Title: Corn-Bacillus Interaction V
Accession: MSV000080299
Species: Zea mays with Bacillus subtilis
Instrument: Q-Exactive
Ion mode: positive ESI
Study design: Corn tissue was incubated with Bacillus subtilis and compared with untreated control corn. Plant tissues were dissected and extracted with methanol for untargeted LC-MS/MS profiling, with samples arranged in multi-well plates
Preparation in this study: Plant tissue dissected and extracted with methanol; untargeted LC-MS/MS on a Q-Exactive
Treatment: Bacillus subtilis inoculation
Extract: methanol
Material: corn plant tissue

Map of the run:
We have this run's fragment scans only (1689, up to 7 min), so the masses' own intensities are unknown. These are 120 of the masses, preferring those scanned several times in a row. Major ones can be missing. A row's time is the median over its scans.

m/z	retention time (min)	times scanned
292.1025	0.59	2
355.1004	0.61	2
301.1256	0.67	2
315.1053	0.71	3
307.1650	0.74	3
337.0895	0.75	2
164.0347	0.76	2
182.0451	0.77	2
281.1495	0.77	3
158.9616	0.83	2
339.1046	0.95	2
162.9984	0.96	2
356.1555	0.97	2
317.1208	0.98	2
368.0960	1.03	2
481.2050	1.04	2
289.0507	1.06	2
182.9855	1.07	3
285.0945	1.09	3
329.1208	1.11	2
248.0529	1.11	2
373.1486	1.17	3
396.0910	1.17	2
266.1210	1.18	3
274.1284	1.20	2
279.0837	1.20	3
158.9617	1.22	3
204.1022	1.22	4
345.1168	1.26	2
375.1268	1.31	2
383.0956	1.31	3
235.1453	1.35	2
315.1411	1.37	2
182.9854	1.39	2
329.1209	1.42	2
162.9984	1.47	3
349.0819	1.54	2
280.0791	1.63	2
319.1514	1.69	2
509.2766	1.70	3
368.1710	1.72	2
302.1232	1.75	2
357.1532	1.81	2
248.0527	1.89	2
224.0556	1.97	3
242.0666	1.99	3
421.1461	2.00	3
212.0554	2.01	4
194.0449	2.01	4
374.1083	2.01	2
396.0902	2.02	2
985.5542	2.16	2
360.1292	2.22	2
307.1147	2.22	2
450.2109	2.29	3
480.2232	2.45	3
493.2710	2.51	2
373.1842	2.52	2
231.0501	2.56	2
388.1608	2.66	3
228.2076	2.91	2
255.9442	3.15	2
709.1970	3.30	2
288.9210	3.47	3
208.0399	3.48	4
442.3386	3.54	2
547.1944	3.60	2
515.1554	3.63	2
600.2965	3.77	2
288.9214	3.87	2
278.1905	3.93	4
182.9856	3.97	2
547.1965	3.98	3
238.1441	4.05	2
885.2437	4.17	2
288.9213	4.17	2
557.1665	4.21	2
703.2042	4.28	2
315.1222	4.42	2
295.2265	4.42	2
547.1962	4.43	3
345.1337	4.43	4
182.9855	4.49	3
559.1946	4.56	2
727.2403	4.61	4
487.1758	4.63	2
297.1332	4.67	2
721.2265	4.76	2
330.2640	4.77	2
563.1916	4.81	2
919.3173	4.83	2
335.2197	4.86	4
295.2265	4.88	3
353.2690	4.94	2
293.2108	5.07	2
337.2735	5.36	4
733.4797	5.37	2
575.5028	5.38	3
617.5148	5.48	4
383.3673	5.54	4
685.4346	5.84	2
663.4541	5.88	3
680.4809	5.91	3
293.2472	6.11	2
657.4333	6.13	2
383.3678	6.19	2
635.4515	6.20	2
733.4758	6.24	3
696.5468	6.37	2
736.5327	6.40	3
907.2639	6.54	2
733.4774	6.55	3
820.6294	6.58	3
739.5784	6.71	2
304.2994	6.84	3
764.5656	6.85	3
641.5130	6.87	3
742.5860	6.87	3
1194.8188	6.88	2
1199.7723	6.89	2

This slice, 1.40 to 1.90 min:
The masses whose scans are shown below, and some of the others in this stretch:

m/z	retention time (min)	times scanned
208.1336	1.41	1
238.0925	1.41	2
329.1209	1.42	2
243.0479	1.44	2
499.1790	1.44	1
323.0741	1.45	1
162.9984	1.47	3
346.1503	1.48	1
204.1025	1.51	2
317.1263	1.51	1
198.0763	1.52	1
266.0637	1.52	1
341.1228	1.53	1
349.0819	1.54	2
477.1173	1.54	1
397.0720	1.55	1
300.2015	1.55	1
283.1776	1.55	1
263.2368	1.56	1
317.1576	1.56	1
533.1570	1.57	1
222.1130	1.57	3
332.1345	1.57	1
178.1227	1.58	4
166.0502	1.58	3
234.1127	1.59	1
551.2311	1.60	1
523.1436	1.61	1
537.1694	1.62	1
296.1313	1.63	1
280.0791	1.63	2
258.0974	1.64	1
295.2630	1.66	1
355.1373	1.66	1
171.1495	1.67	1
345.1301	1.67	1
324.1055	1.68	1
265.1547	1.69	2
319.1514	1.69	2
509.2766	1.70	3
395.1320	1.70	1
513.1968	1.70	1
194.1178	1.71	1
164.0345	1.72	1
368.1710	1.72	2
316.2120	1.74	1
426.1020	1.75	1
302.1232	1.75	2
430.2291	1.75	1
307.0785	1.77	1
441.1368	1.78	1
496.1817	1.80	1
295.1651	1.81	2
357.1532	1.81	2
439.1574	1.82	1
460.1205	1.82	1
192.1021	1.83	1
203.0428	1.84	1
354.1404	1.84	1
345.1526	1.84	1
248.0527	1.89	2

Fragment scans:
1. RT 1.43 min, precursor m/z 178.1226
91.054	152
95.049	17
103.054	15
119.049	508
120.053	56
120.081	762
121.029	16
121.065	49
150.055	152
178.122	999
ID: C11H16NO+; most likely C11H15NO as [M+H]+. No structure assigned. Estimated probability 0.76.
Structure candidates for C11H15NO [M+H]+, most likely first:
4-anilinopentan-2-one, CC(=O)CC(C)Nc1ccccc1 (0.16)
something else (0.84)
Assigned peaks:
91.054 C7H7+
119.049 C8H7O+
120.081 C8H10N+
121.065 C8H9O+
178.122 C11H16NO+ precursor

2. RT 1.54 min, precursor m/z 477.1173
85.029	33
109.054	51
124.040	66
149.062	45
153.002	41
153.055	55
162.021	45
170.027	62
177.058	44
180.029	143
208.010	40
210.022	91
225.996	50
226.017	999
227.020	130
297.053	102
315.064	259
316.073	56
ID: C18H25N2O11S+; most likely C18H24N2O11S as [M+H]+. No structure assigned. Estimated probability 0.73.
Assigned peaks:
124.040 C6H6NO2+
153.055 C8H9O3+
170.027 C7H8NO2S+
177.058 C7H13O3S+
180.029 C8H6NO4+
208.010 C5H6NO8+
210.022 C9H8NO3S+
226.017 C9H8NO4S+
297.053 C12H13N2O5S+
315.064 C12H15N2O6S+

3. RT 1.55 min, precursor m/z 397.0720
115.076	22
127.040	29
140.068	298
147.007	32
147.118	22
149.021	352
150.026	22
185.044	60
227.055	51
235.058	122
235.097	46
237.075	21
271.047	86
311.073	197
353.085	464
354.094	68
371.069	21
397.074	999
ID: C15H18NaO11+; most likely C15H18O11 as [M+Na]+. No structure assigned. Estimated probability 0.97.
Structure candidates for C15H18O11 [M+Na]+, most likely first:
Cc1occc(=O)c1OC1OC(COC(=O)CC(=O)O)C(O)C(O)C1O (in silico) (0.17)
Cc1cc(OC2OC(COC(=O)CC(=O)O)C(O)C(O)C2O)cc(=O)o1 (in silico) (0.03)
something else (0.80)
Assigned peaks:
115.076 C6H11O2+
149.021 C6H6NaO3+
185.044 C8H9O5+
227.055 C10H11O6+
235.058 C10H12NaO5+
235.097 C13H15O4+
237.075 C12H13O5+
311.073 C12H16NaO8+
353.085 C14H18NaO9+
397.074 C15H18NaO11+ precursor

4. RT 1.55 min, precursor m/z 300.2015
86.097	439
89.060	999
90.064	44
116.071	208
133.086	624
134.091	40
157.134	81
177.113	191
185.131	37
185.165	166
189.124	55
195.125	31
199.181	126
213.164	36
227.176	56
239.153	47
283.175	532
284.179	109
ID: Ion formula C12H30NO7+; adduct and structure open. Estimated probability 1.00. Class: Organooxygen compounds.
Assigned peaks:
89.060 C4H9O2+
133.086 C6H13O3+
283.175 C12H27O7+

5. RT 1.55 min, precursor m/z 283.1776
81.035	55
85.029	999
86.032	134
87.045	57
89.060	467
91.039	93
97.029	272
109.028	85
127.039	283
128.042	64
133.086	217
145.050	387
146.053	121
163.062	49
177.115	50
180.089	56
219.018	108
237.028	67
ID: By mass alone: 133.086 C6H13O3+, 91.039 C3H7O3+, 89.060 C4H9O2+.

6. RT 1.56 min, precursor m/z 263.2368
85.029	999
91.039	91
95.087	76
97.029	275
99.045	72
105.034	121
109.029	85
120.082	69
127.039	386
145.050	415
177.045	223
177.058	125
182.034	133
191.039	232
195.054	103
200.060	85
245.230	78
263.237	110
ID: Unassigned.

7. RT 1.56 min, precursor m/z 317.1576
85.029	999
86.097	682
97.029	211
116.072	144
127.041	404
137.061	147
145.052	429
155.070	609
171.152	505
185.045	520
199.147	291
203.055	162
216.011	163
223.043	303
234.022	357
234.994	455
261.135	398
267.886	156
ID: By mass alone: 97.029 C5H5O2+, 86.097 C5H12N+, 85.029 C4H5O2+.

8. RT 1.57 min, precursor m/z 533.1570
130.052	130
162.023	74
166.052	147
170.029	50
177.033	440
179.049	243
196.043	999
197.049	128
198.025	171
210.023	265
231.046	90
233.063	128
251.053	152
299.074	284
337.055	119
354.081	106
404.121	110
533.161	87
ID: C20H29N4O11S+; most likely C20H28N4O11S as [M+H]+. No structure assigned. Estimated probability 0.79. Class: Carboxylic acids and derivatives.
Assigned peaks:
162.023 C5H8NO3S+
170.029 C3H8NO7+
196.043 C9H10NO2S+
197.049 C7H9N4OS+
198.025 C4H8NO8+
210.023 C9H8NO3S+
231.046 C4H11N2O9+
251.053 C16H11OS+
299.074 C17H15O3S+
533.161 C20H29N4O11S+ precursor

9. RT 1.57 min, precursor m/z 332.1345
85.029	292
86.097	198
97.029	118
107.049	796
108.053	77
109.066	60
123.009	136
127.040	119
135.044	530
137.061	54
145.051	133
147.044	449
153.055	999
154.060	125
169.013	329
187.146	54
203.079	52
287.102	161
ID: Ion formula probably C14H22NO8+. Estimated probability 0.88.
Structure candidates for C14H18O8 [M+NH4]+, most likely first:
Phyllanthurinolactone, O=C1C=C2C=CC(OC3OC(CO)C(O)C(O)C3O)CC2O1 (0.10)
CC(=O)c1c(O)cccc1OC1OC(CO)C(O)C(O)C1O (0.04)
Cc1ccc(C(=O)OC2OC(CO)C(O)C(O)C2O)cc1O (0.03)
something else (0.83)
Assigned peaks:
85.029 C4H5O2+
86.097 C5H12N+
97.029 C5H5O2+
107.049 C7H7O+
109.066 C7H9O+
135.044 C8H7O2+
145.051 C9H7NO+•
147.044 C9H7O2+
153.055 C8H9O3+
169.013 C7H5O5+
287.102 C12H17NO7+•

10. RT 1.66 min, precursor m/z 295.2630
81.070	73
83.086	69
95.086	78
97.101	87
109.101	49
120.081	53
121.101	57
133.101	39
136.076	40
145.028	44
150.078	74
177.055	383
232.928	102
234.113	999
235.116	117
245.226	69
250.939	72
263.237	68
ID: Ion formula probably C19H35O2+. Much of the strong signal is not assigned to this ion.

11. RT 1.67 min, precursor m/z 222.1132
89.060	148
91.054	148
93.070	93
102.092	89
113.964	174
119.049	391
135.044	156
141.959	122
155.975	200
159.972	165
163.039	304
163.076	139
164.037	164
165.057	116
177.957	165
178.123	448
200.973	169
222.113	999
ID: Ion formula C12H16NO3+; adduct and structure open.

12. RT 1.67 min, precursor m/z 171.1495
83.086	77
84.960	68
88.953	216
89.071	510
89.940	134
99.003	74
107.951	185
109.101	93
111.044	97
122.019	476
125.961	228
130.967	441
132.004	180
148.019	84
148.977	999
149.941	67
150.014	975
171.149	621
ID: Ion formula probably C9H19N2O+. The call may need more than this one scan. Much of the strong signal is not assigned to this ion.

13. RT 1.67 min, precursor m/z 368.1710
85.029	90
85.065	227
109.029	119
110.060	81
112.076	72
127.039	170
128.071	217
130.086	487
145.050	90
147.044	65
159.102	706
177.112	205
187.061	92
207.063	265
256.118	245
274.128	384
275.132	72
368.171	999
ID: Ion formula probably C18H26NO7+. A better scan would help confirm this. Estimated probability 0.67.
Assigned peaks:
85.029 C4H5O2+
85.065 C5H9O+
109.029 C6H5O2+
110.060 C6H8NO+
112.076 C6H10NO+
127.039 C6H7O3+
128.071 C6H10NO2+
130.086 C6H12NO2+
145.050 C6H9O4+
147.044 C9H7O2+
159.102 C8H15O3+
177.112 C8H17O4+
187.061 C8H11O5+
256.118 C12H18NO5+
274.128 C12H20NO6+
368.171 C18H26NO7+ precursor

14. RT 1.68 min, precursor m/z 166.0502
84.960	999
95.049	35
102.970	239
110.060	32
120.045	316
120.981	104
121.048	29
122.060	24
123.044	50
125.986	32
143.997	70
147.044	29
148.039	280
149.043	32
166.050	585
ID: Ion formula probably C8H8NO3+. Possibly formed in the source. Much of the strong signal is not assigned to this ion.

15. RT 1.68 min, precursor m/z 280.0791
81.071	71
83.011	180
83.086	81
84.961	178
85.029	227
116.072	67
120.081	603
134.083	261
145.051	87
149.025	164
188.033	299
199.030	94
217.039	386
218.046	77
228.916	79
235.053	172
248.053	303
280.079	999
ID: Ion formula probably C11H15NNaO6+. A better scan would help confirm this. Estimated probability 0.76.
Assigned peaks:
81.071 C6H9+
83.086 C6H11+
85.029 C4H5O2+
120.081 C8H10N+
188.033 C8H7NNaO3+
248.053 C10H11NNaO5+
280.079 C11H15NNaO6+ precursor

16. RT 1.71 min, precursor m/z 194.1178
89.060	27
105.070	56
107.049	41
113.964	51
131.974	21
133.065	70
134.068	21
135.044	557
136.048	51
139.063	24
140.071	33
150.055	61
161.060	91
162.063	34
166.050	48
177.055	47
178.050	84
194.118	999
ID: C11H16NO2+; most likely C11H15NO2 as [M+H]+. No structure assigned. Estimated probability 0.80.
Assigned peaks:
105.070 C8H9+
107.049 C7H7O+
133.065 C9H9O+
135.044 C8H7O2+
140.071 C7H10NO2+
150.055 C8H8NO2+
194.118 C11H16NO2+ precursor

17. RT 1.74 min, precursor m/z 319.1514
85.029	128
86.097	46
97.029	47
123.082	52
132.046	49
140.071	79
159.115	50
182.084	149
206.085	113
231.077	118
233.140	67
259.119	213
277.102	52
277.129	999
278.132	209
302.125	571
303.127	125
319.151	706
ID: Ion formula probably C14H19N6O3+. Estimated probability 0.77.
Assigned peaks:
85.029 C4H5O2+
86.097 C5H12N+
97.029 C5H5O2+
140.071 C7H10NO2+
182.084 C12H10N2+•
231.077 C12H11N2O3+
233.140 C12H17N4O+
259.119 C13H15N4O2+
277.129 C13H17N4O3+
302.125 C14H16N5O3+
319.151 C14H19N6O3+ precursor

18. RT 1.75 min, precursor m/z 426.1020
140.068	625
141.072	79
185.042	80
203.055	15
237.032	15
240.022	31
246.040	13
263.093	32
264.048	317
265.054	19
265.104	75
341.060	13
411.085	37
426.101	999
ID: Ion formula probably C16H21NNaO11+. A better scan would help confirm this. Estimated probability 0.72.
Assigned peaks:
140.068 C5H11NNaO2+
185.042 C6H10NaO5+
263.093 C14H15O5+
264.048 C10H11NNaO6+
265.104 C12H18NaO5+
426.101 C16H21NNaO11+ precursor

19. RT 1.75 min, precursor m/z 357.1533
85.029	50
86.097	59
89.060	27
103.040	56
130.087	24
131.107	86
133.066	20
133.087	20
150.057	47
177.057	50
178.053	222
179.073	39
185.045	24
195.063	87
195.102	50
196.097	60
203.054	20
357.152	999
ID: By mass alone: 131.107 C7H15O2+, 89.060 C4H9O2+, 85.029 C4H5O2+.

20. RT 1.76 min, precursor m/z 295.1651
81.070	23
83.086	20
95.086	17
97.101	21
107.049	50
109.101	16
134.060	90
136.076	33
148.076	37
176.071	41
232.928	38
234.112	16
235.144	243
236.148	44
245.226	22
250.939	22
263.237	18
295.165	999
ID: Tentatively H-Tyr-Leu-OH, CC(C)CC(NC(=O)C(N)Cc1ccc(O)cc1)C(=O)O or a related isomer (C15H22N2O4, [M+H]+). Estimated probability 0.54. Class: Carboxylic acids and derivatives. A better scan would help confirm this.
Structure candidates for C15H22N2O4 [M+H]+, most likely first:
H-Tyr-Leu-OH, CC(C)CC(NC(=O)C(N)Cc1ccc(O)cc1)C(=O)O (0.17)
H-Tyr-Ile-OH, CCC(C)C(NC(=O)C(N)Cc1ccc(O)cc1)C(=O)O (0.08)
CCCCC(NC(=O)C(N)Cc1ccc(O)cc1)C(=O)O (0.04)
something else (0.71)
Assigned peaks:
81.070 C6H9+
83.086 C6H11+
95.086 C7H11+
97.101 C7H13+
107.049 C7H7O+
109.101 C8H13+
134.060 C8H8NO+
136.076 C8H10NO+
148.076 C9H10NO+
176.071 C10H10NO2+
234.112 C13H16NO3+
235.144 C13H19N2O2+
295.165 C15H23N2O4+ precursor

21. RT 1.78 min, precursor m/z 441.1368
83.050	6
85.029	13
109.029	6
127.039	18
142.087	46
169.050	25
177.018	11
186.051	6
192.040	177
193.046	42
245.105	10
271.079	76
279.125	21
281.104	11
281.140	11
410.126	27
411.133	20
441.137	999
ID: C18H26NaO11+; most likely C18H26O11 as [M+Na]+. No structure assigned. Estimated probability 0.96.
Assigned peaks:
85.029 C4H5O2+
127.039 C6H7O3+
169.050 C8H9O4+
177.018 C9H5O4+
192.040 C8H9NaO4+•
271.079 C10H16NaO7+
281.140 C15H21O5+
441.137 C18H26NaO11+ precursor

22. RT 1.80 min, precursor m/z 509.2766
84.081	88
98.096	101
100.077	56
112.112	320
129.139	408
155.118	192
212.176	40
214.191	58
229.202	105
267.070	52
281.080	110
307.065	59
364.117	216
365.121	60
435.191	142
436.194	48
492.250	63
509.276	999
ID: C28H37N4O5+; most likely C28H36N4O5 as [M+H]+. No structure assigned. Estimated probability 0.81.
Assigned peaks:
84.081 C5H10N+
98.096 C6H12N+
112.112 C7H14N+
129.139 C7H17N2+
155.118 C8H15N2O+
212.176 C11H22N3O+
214.191 C11H24N3O+
229.202 C11H25N4O+
281.080 C17H13O4+
364.117 C21H18NO5+
435.191 C25H27N2O5+
492.250 C28H34N3O5+
509.276 C28H37N4O5+ precursor

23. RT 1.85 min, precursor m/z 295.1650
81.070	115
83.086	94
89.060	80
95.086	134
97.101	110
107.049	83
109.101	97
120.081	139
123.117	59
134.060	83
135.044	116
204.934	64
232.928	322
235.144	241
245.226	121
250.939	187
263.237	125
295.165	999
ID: Ion formula C15H23N2O4+; adduct and structure open. Estimated probability 0.93. Class: Carboxylic acids and derivatives. A better scan would help confirm this.
Assigned peaks:
81.070 C6H9+
83.086 C6H11+
95.086 C7H11+
97.101 C7H13+
107.049 C7H7O+
109.101 C8H13+
120.081 C8H10N+
123.117 C9H15+
134.060 C8H8NO+
135.044 C8H7O2+
235.144 C13H19N2O2+
295.165 C15H23N2O4+ precursor

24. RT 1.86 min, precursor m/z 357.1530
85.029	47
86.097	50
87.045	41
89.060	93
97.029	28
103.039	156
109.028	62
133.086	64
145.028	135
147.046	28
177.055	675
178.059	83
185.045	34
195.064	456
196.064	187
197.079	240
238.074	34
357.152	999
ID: By mass alone: 109.028 C6H5O2+, 103.039 C4H7O3+, 89.060 C4H9O2+, 87.045 C4H7O2+, 86.097 C5H12N+, 85.029 C4H5O2+.

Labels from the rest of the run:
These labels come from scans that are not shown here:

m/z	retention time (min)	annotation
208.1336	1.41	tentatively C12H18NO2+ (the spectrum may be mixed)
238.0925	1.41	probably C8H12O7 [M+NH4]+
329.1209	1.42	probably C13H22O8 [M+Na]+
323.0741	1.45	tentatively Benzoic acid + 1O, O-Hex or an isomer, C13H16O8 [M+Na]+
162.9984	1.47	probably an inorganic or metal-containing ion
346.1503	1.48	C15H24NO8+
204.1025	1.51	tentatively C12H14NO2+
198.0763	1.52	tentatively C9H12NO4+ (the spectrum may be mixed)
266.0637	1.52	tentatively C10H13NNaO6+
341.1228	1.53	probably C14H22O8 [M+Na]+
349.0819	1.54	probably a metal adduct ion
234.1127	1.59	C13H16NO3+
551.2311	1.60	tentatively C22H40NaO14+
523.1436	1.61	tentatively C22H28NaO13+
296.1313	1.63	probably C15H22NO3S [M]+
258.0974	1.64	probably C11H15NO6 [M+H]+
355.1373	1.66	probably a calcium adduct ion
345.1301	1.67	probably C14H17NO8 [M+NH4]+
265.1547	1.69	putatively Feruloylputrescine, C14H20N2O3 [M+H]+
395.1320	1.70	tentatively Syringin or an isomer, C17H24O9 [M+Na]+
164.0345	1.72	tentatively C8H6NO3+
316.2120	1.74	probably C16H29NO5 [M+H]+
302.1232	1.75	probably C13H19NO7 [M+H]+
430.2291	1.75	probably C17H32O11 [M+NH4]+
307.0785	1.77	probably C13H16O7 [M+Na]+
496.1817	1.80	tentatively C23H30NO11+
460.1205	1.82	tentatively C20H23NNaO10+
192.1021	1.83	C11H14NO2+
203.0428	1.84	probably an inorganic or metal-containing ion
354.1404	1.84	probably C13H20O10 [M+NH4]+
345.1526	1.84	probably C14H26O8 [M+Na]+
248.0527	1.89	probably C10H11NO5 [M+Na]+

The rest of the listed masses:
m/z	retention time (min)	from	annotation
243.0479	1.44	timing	probably [M+Na]+ of the molecule that gives 238.0925 (C8H12O7)
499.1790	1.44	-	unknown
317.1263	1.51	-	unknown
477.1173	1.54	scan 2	probably C18H24N2O11S [M+H]+
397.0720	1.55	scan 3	probably C15H18O11 [M+Na]+
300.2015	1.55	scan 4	C12H30NO7+
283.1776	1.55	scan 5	unknown
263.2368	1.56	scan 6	unknown
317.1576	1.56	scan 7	unknown
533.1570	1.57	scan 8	probably C20H28N4O11S [M+H]+
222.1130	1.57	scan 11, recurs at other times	probably C12H16NO3+ (perhaps background, or a peak's tail)
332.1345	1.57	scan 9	tentatively C14H22NO8+
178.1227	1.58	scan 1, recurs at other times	probably C11H15NO [M+H]+ (perhaps background, or a peak's tail)
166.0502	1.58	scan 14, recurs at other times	tentatively C8H8NO3+ (the spectrum may be mixed) (perhaps background, or a peak's tail)
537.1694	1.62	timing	probably [2M+Na]+ of the molecule that gives 258.0974 (C11H15NO6)
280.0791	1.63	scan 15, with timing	probably [M+Na]+ of the molecule that gives 258.0974 (C11H15NO6)
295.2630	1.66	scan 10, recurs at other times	tentatively C19H35O2+ (the spectrum may be mixed) (perhaps background, or a peak's tail)
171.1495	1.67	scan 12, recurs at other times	tentatively C9H19N2O+ (the spectrum may be mixed) (perhaps background, or a peak's tail)
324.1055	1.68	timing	probably [M+Na]+ of the molecule that gives 302.1232 (C13H19NO7)
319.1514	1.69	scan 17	tentatively C14H19N6O3+
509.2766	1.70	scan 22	probably C28H36N4O5 [M+H]+
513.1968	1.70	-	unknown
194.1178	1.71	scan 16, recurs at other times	probably C11H15NO2 [M+H]+ (perhaps background, or a peak's tail)
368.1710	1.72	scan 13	tentatively C18H26NO7+
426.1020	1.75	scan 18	tentatively C16H21NNaO11+
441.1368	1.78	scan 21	probably C18H26O11 [M+Na]+
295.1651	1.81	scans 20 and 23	tentatively H-Tyr-Leu-OH or an isomer, C15H22N2O4 [M+H]+
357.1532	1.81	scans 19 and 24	unknown
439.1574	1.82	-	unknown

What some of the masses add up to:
- At 1.41 min, 2 masses probably come from one molecule, C8H12O7: 238.0925 [M+NH4]+ and 243.0479 [M+Na]+.
- At 1.64 min, 3 masses probably come from one molecule, C11H15NO6: 258.0974 [M+H]+, 280.0791 [M+Na]+ and 537.1694 [2M+Na]+.
- At 1.75 min, 2 masses probably come from one molecule, C13H19NO7: 302.1232 [M+H]+ and 324.1055 [M+Na]+.